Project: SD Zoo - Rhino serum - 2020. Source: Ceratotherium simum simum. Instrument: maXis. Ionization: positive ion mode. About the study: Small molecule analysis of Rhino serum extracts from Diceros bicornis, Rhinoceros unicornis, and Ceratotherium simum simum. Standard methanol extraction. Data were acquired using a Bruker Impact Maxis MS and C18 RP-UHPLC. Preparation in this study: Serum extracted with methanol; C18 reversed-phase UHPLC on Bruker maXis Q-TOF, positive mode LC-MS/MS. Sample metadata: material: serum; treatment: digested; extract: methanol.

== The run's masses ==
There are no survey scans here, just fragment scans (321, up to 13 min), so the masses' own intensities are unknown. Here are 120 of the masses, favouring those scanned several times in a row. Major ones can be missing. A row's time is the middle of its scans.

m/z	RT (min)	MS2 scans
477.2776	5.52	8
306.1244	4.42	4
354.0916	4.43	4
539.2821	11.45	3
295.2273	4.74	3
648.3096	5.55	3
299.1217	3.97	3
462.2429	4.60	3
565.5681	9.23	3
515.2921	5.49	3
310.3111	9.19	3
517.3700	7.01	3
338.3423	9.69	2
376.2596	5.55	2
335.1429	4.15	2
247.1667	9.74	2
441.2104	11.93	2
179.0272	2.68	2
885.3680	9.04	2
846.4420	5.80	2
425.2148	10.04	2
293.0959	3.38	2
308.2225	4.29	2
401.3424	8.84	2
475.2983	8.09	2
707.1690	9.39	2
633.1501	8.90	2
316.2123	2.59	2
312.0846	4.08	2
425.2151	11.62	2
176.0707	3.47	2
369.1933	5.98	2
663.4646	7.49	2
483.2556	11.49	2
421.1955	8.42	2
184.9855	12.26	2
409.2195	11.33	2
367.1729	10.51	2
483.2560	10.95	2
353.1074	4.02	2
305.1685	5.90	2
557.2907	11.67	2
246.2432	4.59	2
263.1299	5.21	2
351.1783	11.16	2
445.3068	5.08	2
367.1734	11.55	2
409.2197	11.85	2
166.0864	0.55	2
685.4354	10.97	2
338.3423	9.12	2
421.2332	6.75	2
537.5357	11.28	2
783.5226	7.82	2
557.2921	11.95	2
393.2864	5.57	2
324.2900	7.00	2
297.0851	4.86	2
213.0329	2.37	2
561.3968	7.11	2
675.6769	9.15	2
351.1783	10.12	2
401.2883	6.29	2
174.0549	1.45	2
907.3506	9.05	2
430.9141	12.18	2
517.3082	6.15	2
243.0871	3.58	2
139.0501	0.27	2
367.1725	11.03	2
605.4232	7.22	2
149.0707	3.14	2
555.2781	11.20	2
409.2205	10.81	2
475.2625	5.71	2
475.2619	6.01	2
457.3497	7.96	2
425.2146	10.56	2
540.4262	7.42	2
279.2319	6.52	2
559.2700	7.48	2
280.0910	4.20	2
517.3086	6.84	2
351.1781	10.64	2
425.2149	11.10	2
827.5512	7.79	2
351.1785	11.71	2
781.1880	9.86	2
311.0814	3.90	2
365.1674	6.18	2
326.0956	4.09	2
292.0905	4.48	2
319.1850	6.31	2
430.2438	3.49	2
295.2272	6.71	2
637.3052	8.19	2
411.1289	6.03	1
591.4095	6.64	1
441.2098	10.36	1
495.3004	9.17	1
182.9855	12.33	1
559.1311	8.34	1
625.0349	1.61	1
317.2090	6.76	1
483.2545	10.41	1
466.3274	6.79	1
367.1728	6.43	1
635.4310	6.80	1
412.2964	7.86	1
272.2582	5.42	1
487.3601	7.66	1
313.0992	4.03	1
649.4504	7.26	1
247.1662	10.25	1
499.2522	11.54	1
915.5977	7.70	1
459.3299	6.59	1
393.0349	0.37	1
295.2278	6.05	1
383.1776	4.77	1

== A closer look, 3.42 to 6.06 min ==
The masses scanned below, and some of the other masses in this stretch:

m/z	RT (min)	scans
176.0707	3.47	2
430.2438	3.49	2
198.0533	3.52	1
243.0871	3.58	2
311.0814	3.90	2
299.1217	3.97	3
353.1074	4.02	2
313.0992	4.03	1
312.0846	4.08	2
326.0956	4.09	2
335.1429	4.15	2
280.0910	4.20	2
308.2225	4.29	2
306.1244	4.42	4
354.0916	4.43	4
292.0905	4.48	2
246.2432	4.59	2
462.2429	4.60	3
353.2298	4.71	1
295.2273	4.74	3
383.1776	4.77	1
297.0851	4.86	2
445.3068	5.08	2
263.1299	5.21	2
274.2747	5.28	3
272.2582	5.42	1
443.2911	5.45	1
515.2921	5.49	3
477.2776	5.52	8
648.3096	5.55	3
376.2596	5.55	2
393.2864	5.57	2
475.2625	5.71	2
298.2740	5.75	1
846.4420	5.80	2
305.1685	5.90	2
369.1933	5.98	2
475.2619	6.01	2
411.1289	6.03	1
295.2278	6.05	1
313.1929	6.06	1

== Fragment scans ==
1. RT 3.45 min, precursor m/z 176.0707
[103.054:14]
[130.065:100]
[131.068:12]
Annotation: [M+H]+ of C10H9NO2, probably Indole-3-acetic acid, O=C(O)Cc1c[nH]c2ccccc12. Class: Indoles and derivatives.
Ranked candidates for C10H9NO2 [M+H]+: Indole-3-acetic acid, O=C(O)Cc1c[nH]c2ccccc12: 0.71 | something else: 0.29
Assigned peaks: 130.065 C9H8N+ indolylmethyl (quinolinium) | 103.054 C8H7+ (loss of C2H3NO2)

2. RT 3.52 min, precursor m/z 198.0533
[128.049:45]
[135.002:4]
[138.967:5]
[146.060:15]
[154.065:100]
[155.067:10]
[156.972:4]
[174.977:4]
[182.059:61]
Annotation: Comes out with scan 1, and the two masses fit one molecule, C10H9NO2, as [M+H]+ there and [M+Na]+ here. That would make the ion C10H9NNaO2+.

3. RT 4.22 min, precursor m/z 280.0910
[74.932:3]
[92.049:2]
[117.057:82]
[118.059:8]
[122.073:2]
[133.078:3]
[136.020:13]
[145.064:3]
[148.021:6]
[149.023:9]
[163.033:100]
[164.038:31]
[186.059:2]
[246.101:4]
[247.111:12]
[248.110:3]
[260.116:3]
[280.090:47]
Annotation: Candidate ion formulas, none certain: C10H13F3N3O3+, score 0.14. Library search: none.

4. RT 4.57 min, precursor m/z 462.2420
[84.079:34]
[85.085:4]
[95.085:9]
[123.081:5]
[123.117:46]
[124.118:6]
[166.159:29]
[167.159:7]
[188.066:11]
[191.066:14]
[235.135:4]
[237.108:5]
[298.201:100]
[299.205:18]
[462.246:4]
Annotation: Fragments with one fitting formula: 166.159 C11H20N+, 123.117 C9H15+, 95.085 C7H11+. Formula: undetermined. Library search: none.

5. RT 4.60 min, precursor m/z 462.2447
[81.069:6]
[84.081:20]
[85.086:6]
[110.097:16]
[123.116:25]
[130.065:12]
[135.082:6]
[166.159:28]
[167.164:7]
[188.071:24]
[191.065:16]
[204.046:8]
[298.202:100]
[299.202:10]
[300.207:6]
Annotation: Fragments with one fitting formula: 166.159 C11H20N+, 130.065 C9H8N+, 123.116 C9H15+, 110.097 C7H12N+, 84.081 C5H10N+. Possible markers: 84.081 (lysine or pipecolate immonium). Formula: undetermined. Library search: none.

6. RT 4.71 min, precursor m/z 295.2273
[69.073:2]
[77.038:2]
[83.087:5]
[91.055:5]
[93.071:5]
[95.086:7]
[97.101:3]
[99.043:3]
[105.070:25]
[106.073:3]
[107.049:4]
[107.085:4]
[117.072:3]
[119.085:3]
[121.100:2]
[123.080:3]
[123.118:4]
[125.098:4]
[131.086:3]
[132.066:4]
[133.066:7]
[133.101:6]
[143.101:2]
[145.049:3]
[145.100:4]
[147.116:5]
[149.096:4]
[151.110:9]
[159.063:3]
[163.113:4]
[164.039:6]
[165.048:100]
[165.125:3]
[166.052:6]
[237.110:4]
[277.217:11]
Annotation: The ion is C18H31O3+. A better scan would help confirm this. Some main peaks are unassigned, so the spectrum may be mixed.

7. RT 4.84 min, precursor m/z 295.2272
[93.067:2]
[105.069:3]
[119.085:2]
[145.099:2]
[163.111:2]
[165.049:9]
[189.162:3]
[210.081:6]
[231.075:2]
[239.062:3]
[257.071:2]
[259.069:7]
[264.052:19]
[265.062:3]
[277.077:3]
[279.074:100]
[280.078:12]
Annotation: The ion is C18H31O3+. A better scan would help confirm this. Some main peaks are unassigned, so the spectrum may be mixed.

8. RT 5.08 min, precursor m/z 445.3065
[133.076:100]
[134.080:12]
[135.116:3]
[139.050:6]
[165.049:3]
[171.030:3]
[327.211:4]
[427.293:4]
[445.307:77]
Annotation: Fragments with one fitting formula: 139.050 C6H7N2O2+, 133.076 C8H9N2+. Formula: undetermined. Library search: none.

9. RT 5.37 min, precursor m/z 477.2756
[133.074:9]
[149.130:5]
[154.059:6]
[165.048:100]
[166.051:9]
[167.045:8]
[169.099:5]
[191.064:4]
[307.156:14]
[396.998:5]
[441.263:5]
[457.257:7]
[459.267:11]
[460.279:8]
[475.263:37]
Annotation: Best ion formula, uncertain: C29H37N2O4+. A better scan would help confirm this. Some main peaks are unassigned, so the spectrum may be mixed.

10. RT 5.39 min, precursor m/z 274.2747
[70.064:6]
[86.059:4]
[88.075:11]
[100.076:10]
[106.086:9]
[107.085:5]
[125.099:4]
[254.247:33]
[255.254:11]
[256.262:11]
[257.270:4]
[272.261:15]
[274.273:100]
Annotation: The ion is C16H36NO2+.
Assigned peaks: 274.273 C16H36NO2+ (precursor) | 256.262 C16H34NO+ (loss of H2O) | 107.085 C8H11+ | 106.086 C4H12NO2+ (loss of C12H24) | 100.076 C5H10NO+ | 88.075 C4H10NO+ (loss of C12H26O) | 86.059 C4H8NO+ | 70.064 C4H8N+

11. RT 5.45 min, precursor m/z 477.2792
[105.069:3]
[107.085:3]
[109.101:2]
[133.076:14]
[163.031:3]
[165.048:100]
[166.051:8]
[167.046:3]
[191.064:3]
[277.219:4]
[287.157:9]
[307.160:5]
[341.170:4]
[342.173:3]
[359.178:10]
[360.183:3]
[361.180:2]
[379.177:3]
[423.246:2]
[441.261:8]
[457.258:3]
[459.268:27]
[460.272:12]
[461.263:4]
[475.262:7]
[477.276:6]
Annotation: Mass differences fit H2O to 459.268. Fragments with one fitting formula: 133.076 C8H9N2+. Candidate ion formulas, none certain: C26H41N2O4S+, score 0.34. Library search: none.

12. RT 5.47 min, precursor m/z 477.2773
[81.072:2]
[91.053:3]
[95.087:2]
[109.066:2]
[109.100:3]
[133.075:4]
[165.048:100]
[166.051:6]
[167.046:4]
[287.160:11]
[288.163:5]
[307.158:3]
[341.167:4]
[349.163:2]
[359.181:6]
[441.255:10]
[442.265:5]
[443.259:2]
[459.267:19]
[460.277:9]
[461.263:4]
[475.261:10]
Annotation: Mass differences fit H2O to 459.267, 2 H2O to 441.255. Formula: undetermined. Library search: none.

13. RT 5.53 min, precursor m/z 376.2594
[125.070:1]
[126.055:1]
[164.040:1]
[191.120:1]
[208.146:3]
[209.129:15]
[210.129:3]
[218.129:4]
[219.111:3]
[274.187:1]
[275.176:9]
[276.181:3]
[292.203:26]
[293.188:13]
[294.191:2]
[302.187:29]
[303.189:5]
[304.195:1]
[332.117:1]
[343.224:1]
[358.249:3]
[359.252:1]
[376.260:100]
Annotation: [M+H]+ of C21H33N3O3, probably CC(C)(C)C(=O)Nc1cc(NC(=O)C(C)(C)C)cc(NC(=O)C(C)(C)C)c1. Class: Benzene and substituted derivatives.
Ranked candidates for C21H33N3O3 [M+H]+: CC(C)(C)C(=O)Nc1cc(NC(=O)C(C)(C)C)cc(NC(=O)C(C)(C)C)c1: 0.70 | something else: 0.30
Assigned peaks: 376.260 C21H34N3O3+ (precursor) | 358.249 C21H32N3O2+ (loss of H2O) | 293.188 C19H23N3+• | 292.203 C18H28O3+• | 275.176 C16H23N2O2+ (*c1cc(NC(=O)C(C)(C)C)cc(NC(=O)C(C)(C)C)c1) | 209.129 C11H17N2O2+ (loss of C10H17NO) | 208.146 C13H20O2+• | 126.055 C6H8NO2+

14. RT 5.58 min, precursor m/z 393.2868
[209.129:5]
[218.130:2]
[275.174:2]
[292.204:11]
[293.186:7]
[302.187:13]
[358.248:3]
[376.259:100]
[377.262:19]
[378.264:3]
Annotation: Appears at about the same time as scan 13, and the two masses fit one molecule, C21H33N3O3, as [M+H]+ there and [M+NH4]+ here. Tentatively CC(C)(C)C(=O)Nc1cc(NC(=O)C(C)(C)C)cc(NC(=O)C(C)(C)C)c1 (C21H33N3O3, [M+NH4]+). Class: Benzene and substituted derivatives.
Ranked candidates for C21H33N3O3 [M+NH4]+: CC(C)(C)C(=O)Nc1cc(NC(=O)C(C)(C)C)cc(NC(=O)C(C)(C)C)c1: 0.67 | N-[3,5-bis(2-methylbutanoylamino)phenyl]-2-methylbutanamide, CCC(C)C(=O)Nc1cc(NC(=O)C(C)CC)cc(NC(=O)C(C)CC)c1: 0.05 | something else: 0.28
Assigned peaks: 376.259 C21H34N3O3+ (loss of NH3) | 302.187 C19H26O3+• | 293.186 C16H25N2O3+ (loss of C5H12N2) | 209.129 C11H17N2O2+ (loss of C10H20N2O)

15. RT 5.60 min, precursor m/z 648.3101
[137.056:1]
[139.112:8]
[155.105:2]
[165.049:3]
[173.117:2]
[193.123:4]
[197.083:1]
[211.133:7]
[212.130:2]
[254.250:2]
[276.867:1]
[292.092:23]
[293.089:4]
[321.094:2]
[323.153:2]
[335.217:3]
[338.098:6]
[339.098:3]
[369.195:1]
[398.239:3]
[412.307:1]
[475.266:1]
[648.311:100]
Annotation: Fragments with one fitting formula: 173.117 C9H17O3+, 139.112 C9H15O+. Formula: undetermined. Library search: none.

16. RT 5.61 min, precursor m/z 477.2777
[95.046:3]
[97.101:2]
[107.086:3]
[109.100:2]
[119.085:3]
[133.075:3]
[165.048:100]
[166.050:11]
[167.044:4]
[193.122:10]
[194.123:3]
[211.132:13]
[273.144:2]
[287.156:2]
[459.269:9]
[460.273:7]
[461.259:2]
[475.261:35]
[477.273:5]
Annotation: Candidate ion formulas, none certain: C26H41N2O4S+, score 0.23. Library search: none.

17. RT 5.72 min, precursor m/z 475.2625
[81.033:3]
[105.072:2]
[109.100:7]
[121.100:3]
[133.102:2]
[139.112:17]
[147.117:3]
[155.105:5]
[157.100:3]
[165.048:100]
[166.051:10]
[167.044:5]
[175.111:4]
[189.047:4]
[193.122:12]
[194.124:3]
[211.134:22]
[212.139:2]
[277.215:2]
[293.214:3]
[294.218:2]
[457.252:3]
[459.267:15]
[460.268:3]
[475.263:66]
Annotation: Fragments with one fitting formula: 139.112 C9H15O+, 109.100 C8H13+. Formula: undetermined. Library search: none.

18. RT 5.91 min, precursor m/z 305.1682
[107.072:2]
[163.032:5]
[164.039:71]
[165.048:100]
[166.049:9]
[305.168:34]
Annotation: Candidate ion formulas, none certain: C17H25N2OS+, score 0.68. Top candidate: [M+H]+ of C17H24N2OS. If C17H25N2OS+: peaks explained: 165.048 C8H9N2S+, 163.032 C8H7N2S+. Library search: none.

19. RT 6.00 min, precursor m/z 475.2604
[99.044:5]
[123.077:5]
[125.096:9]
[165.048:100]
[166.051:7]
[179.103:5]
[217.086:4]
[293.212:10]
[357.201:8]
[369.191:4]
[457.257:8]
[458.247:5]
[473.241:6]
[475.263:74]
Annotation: Fragments with one fitting formula: 125.096 C8H13O+, 99.044 C5H7O2+. Formula: undetermined. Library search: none.

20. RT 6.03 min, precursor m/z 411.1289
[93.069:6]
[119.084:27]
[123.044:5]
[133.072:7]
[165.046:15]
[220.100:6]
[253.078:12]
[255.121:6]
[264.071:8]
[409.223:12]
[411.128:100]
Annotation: Fragments with one fitting formula: 123.044 C7H7O2+, 93.069 C7H9+. Formula: undetermined. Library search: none.

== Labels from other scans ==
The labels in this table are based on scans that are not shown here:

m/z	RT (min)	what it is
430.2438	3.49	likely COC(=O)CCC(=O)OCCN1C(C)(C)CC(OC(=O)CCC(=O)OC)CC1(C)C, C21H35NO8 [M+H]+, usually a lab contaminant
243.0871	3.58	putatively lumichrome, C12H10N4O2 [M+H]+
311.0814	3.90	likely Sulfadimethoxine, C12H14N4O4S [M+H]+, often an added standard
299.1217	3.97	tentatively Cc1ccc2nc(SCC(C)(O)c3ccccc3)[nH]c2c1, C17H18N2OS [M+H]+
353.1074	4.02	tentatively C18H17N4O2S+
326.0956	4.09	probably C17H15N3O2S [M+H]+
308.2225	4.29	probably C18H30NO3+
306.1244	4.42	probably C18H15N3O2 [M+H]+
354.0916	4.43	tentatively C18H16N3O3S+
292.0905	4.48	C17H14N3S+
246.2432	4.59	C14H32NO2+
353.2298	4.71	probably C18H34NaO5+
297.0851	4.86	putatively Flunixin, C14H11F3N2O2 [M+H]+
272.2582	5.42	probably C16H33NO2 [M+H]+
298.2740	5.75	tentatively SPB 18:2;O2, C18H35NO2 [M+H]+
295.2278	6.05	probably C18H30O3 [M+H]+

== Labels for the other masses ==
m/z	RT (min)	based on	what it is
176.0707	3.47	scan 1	likely Indole-3-acetic acid, C10H9NO2 [M+H]+
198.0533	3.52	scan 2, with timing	probably [M+Na]+ of the molecule that gives 176.0707 (likely Indole-3-acetic acid)
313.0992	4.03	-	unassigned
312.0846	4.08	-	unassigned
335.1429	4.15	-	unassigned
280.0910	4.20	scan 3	unassigned
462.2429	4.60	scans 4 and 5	unassigned
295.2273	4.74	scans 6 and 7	probably C18H31O3+ (the spectrum may be mixed)
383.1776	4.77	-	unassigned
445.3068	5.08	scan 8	unassigned
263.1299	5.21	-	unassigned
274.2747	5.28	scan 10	C16H36NO2+
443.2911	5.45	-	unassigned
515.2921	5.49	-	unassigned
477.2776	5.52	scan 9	tentatively C29H37N2O4+ (the spectrum may be mixed)
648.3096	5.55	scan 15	unassigned
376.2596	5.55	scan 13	likely CC(C)(C)C(=O)Nc1cc(NC(=O)C(C)(C)C)cc(NC(=O)C(C)(C)C)c1, C21H33N3O3 [M+H]+, usually a lab contaminant
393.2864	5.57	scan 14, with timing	probably [M+NH4]+ of the molecule that gives 376.2596 (C21H33N3O3), usually a lab contaminant
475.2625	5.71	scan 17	unassigned
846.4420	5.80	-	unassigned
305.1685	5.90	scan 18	unassigned
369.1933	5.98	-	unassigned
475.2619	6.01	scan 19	unassigned
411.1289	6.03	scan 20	unassigned
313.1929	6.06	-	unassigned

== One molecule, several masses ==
- At 3.47 min, 2 masses probably come from one molecule, likely Indole-3-acetic acid (C10H9NO2): 176.0707 [M+H]+ and 198.0533 [M+Na]+.
- At 5.55 min, 2 masses probably come from one molecule, likely CC(C)(C)C(=O)Nc1cc(NC(=O)C(C)(C)C)cc(NC(=O)C(C)(C)C)c1 (C21H33N3O3), usually a lab contaminant: 376.2596 [M+H]+ and 393.2864 [M+NH4]+.